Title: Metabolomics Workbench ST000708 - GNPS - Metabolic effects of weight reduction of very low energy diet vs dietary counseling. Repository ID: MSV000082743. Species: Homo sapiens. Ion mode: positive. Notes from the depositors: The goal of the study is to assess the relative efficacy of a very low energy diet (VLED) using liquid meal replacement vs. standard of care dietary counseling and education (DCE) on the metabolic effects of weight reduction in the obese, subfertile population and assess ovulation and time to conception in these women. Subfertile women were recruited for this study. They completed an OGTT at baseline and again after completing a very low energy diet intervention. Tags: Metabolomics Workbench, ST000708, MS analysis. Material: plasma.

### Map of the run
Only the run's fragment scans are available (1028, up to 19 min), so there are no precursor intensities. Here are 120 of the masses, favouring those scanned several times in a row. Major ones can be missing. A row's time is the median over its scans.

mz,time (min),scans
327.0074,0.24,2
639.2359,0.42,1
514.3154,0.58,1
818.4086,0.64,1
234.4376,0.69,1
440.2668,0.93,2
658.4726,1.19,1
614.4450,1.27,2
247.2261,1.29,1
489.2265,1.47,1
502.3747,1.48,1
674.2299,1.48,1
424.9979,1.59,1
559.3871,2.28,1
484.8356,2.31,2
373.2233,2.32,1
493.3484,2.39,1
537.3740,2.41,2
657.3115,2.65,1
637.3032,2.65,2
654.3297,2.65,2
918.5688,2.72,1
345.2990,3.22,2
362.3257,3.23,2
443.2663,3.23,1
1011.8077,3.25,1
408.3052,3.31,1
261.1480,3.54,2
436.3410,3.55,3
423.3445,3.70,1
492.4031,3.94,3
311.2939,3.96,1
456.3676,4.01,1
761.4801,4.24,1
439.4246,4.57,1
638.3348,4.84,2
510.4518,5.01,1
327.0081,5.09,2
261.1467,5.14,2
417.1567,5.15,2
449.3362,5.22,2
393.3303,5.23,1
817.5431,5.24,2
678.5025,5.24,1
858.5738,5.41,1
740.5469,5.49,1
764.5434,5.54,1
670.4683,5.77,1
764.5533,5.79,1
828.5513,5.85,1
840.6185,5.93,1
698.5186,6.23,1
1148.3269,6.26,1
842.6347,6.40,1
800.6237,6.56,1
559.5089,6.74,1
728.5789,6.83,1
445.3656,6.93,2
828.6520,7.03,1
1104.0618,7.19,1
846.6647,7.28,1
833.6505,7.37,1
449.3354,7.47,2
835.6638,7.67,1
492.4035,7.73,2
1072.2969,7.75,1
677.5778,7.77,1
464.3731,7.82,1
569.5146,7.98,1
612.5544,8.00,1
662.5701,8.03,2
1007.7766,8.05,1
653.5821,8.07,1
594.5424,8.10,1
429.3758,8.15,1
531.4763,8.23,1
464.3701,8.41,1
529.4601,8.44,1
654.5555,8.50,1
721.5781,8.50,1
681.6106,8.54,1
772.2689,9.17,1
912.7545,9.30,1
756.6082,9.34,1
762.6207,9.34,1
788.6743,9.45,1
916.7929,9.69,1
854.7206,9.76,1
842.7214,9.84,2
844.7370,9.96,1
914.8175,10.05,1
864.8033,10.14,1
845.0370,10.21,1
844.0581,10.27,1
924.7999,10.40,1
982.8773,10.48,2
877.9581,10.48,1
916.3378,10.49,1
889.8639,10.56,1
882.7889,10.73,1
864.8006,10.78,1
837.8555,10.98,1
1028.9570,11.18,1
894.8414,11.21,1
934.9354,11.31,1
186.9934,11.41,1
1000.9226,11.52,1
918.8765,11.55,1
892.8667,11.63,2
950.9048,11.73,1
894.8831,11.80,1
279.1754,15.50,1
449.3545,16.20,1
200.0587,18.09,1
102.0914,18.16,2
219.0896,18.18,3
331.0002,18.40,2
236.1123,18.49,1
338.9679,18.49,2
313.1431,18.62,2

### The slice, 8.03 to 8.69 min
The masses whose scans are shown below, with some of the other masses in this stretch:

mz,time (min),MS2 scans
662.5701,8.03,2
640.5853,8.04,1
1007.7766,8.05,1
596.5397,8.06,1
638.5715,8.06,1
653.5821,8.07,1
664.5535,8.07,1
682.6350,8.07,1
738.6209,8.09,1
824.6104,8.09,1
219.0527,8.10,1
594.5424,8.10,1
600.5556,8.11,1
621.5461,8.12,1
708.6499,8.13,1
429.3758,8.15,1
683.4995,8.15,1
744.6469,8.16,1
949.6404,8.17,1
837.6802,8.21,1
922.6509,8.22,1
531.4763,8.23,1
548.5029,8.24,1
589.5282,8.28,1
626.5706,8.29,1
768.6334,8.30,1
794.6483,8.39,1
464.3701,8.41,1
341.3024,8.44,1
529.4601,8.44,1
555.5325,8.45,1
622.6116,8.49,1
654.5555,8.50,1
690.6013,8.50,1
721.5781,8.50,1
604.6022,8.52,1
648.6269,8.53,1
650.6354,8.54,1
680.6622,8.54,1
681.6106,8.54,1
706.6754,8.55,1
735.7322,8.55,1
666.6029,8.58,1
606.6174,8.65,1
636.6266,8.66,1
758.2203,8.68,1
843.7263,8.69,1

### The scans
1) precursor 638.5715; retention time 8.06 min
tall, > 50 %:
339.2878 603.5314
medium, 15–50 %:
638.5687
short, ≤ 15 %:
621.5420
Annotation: Fragments are those of a diacylglycerol. Mass fits DG 18:1_18:1, C39H72O5, as [M+NH4]+.
Annotated peaks: 339.2878 C21H39O3+; 603.5314 C39H71O4+ (H2O + NH3 lost); 621.5420 C39H73O5+ (NH3 lost); 638.5687 C39H76NO5+ precursor

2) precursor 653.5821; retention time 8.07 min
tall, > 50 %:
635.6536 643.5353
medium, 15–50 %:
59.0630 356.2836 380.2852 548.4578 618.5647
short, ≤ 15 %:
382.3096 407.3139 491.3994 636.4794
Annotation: Composition C39H77N2O5+; not identified further. This ion alone may not settle the call.

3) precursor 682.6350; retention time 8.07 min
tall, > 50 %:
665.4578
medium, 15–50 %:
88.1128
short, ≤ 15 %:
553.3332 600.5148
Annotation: Composition C42H84NO5+; not identified further. A better scan would help confirm this.

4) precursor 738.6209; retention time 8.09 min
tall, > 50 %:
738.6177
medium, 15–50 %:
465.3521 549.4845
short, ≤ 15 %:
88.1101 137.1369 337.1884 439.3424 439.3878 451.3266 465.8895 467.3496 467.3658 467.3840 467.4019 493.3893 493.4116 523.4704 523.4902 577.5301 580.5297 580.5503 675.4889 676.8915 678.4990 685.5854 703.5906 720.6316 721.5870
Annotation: Tentative composition C44H84NO7+. A better scan would help confirm this.
Annotated peaks: 337.1884 C18H27NO5+•; 439.3424 C26H47O5+; 493.3893 C30H53O5+; 523.4704 C33H63O4+; 549.4845 C35H65O4+; 577.5301 C41H69O+; 580.5297 C36H70NO4+; 738.6177 C44H84NO7+ precursor

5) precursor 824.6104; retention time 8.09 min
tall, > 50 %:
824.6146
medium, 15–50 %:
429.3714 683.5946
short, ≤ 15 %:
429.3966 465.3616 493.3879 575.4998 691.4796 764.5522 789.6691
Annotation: Lipid: PE 42:4 (C47H86NO8P, [M+H]+).
Annotated peaks: 429.3714 C29H49O2+; 493.3879 C30H53O5+; 575.4998 C37H67O4+; 683.5946 C45H79O4+; 764.5522 C44H79NO7P+ (C3H8O lost); 824.6146 C47H87NO8P+ precursor

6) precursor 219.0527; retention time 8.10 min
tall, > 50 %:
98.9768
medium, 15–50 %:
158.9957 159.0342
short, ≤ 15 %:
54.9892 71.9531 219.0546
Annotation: Likely metal adduct ion.

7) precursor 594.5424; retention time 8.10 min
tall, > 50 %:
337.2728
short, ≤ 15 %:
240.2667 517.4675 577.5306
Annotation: Tentative composition C37H72NO4+.
Annotated peaks: 240.2667 C16H34N+; 337.2728 C21H37O3+

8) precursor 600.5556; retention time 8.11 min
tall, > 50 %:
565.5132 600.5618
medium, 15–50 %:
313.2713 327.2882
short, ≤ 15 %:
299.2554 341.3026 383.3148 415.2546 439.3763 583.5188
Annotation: Level 3: DG 16:0_17:0 | C36H70O5 | [M+NH4]+.
Annotated peaks: 299.2554 C18H35O3+; 313.2713 C19H37O3+; 327.2882 C20H39O3+; 341.3026 C21H41O3+

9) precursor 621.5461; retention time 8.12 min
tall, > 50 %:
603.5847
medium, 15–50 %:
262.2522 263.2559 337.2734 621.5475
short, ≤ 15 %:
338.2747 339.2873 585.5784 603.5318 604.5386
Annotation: Appears at about the same time as scan 1, and the two masses fit one molecule, C39H72O5, as [M+NH4]+ there and [M+H]+ here. So this ion is probably C39H73O5+.

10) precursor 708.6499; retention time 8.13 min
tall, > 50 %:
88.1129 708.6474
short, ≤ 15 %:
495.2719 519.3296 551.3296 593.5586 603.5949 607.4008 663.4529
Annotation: Candidate ion formulas, none certain: C44H86NO5+ 0.22. Low-mass fragments fit 88.1129 C5H14N+.

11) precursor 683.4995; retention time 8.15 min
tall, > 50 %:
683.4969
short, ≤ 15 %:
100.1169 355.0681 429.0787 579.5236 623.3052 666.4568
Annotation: Composition C41H72KO5+; not identified further. This ion alone may not settle the call.

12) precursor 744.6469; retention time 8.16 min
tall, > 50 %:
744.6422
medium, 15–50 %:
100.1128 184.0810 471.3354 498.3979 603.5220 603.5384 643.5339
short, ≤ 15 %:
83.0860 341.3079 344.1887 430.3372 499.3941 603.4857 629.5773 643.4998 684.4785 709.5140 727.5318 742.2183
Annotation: Low-mass fragments fit 100.1128 C6H14N+, 83.0860 C6H11+.

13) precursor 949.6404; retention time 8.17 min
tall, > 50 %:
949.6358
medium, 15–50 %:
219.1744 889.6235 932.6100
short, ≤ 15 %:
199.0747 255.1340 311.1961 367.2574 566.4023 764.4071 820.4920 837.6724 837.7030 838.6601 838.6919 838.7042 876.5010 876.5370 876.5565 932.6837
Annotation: Neutral losses: NH3 to 932.6100, C2H4O2 to 889.6235.

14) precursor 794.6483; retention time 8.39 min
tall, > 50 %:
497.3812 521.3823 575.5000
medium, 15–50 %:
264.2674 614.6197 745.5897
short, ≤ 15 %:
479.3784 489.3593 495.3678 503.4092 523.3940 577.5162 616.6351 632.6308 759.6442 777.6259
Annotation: Lipid: HexCer 18:1;O2/23:2 (C47H87NO8, [M+H]+).
Annotated peaks: 264.2674 C18H34N+; 495.3678 C29H51O6+; 497.3812 C29H53O6+; 503.4092 C32H55O4+; 521.3823 C31H53O6+; 575.5000 C37H67O4+; 577.5162 C37H69O4+; 614.6197 C42H80NO+; 616.6351 C42H82NO+; 632.6308 C42H82NO2+; 777.6259 C47H85O8+ (NH3 lost)

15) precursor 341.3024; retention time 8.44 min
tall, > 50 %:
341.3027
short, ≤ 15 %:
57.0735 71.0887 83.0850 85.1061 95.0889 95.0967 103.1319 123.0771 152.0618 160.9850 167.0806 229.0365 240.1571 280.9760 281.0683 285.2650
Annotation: Tentative composition C21H41O3+. Possibly formed in the source.

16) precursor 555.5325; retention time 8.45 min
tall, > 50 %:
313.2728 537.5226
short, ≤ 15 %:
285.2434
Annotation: Composition C35H71O4+; not identified further. Likely class: Glycerolipids.
Annotated peaks: 285.2434 C17H33O3+; 313.2728 C19H37O3+; 537.5226 C35H69O3+ (H2O lost)

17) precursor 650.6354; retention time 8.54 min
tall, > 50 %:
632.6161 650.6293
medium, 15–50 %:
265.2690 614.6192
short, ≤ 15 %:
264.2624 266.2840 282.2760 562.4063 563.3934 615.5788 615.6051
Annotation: Composition C42H82NO3+; not identified further. What was isolated is the M+2 isotope of that ion.

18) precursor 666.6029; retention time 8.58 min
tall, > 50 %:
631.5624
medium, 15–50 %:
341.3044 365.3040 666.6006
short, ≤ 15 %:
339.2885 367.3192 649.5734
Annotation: Likely formula C41H76O5 ([M+NH4]+, ion C41H80NO5+).
Annotated peaks: 339.2885 C21H39O3+; 341.3044 C21H41O3+; 365.3040 C23H41O3+; 367.3192 C23H43O3+; 631.5624 C41H75O4+ (H2O + NH3 lost); 649.5734 C41H77O5+ (NH3 lost); 666.6006 C41H80NO5+ precursor

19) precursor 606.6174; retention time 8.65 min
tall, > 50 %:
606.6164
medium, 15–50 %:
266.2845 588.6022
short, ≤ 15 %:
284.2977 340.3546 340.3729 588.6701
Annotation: Composition C40H80NO2+; not identified further.
Annotated peaks: 266.2845 C18H36N+; 340.3546 C22H46NO+; 588.6022 C40H78NO+ (H2O lost); 606.6164 C40H80NO2+ precursor
Possible structures for C40H79NO2 [M+H]+ (probability): N-[(E,2S,3R)-3-hydroxyoctadec-4-en-2-yl]docosanamide, CCCCCCCCCCCCCC=CC(O)C(C)NC(=O)CCCCCCCCCCCCCCCCCCCCC 43%; CCCCCCCCCCCCCC=CC(O)CCNC(=O)CCCCCCCCCCCCCCCCCCCCC (in silico) 3%; CCCCCCCCCCCCCC=CCC(CO)NC(=O)CCCCCCCCCCCCCCCCCCCCC (in silico) 3%; none of these 51%

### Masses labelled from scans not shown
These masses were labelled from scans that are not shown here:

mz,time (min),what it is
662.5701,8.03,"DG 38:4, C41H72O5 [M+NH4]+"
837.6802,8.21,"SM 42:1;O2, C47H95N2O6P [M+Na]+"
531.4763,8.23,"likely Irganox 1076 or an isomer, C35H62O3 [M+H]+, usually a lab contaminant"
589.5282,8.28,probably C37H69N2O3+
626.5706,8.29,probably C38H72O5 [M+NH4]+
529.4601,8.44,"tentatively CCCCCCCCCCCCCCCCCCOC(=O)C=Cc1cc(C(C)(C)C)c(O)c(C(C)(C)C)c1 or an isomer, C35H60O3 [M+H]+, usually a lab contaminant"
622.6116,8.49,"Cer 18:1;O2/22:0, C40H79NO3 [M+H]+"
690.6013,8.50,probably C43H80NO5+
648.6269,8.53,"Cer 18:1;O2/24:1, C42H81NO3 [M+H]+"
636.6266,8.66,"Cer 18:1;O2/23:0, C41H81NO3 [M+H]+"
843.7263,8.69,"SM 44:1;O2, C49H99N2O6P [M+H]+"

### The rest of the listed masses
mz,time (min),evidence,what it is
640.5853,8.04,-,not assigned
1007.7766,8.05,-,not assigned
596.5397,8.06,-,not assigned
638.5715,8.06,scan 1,"DG 18:1_18:1, C39H72O5 [M+NH4]+"
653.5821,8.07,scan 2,probably C39H77N2O5+
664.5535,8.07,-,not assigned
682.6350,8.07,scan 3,probably C42H84NO5+
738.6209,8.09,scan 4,tentatively C44H84NO7+
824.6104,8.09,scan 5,"PE 42:4, C47H86NO8P [M+H]+"
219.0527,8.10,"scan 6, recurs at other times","probably a metal adduct ion (perhaps background, or a peak's tail)"
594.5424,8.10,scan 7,tentatively C37H72NO4+
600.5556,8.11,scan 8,"DG 16:0_17:0, C36H70O5 [M+NH4]+"
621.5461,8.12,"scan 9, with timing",probably [M+H]+ of the molecule that gives 638.5715 (DG 18:1_18:1)
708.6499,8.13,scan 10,not assigned
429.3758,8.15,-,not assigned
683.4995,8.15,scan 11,probably C41H72KO5+
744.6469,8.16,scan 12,not assigned
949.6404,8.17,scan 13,not assigned
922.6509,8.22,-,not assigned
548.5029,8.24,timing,"probably [M+NH4]+ of the molecule that gives 531.4763 (likely Irganox 1076 or an isomer), usually a lab contaminant"
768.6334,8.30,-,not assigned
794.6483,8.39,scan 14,"HexCer 18:1;O2/23:2, C47H87NO8 [M+H]+"
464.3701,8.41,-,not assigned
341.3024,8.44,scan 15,tentatively C21H41O3+
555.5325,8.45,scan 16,C35H71O4+
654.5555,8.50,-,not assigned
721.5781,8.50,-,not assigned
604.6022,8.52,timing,probably [M+H-H2O]+ of the molecule that gives 622.6116 (Cer 18:1;O2/22:0)
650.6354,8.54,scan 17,perhaps an isotope peak of C42H82NO3+
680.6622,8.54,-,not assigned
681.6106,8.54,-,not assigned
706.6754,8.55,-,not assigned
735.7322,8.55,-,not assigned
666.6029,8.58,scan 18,probably C41H76O5 [M+NH4]+
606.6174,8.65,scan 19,C40H80NO2+
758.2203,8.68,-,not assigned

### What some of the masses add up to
- At 8.06 min, 2 masses probably come from one molecule, DG 18:1_18:1 (C39H72O5): 638.5715 [M+NH4]+ and 621.5461 [M+H]+.
- At 8.23 min, 2 masses probably come from one molecule, likely Irganox 1076 or an isomer (C35H62O3), usually a lab contaminant: 531.4763 [M+H]+ and 548.5029 [M+NH4]+.
- At 8.49 min, 2 masses probably come from one molecule, Cer 18:1;O2/22:0 (C40H79NO3): 622.6116 [M+H]+ and 604.6022 [M+H-H2O]+.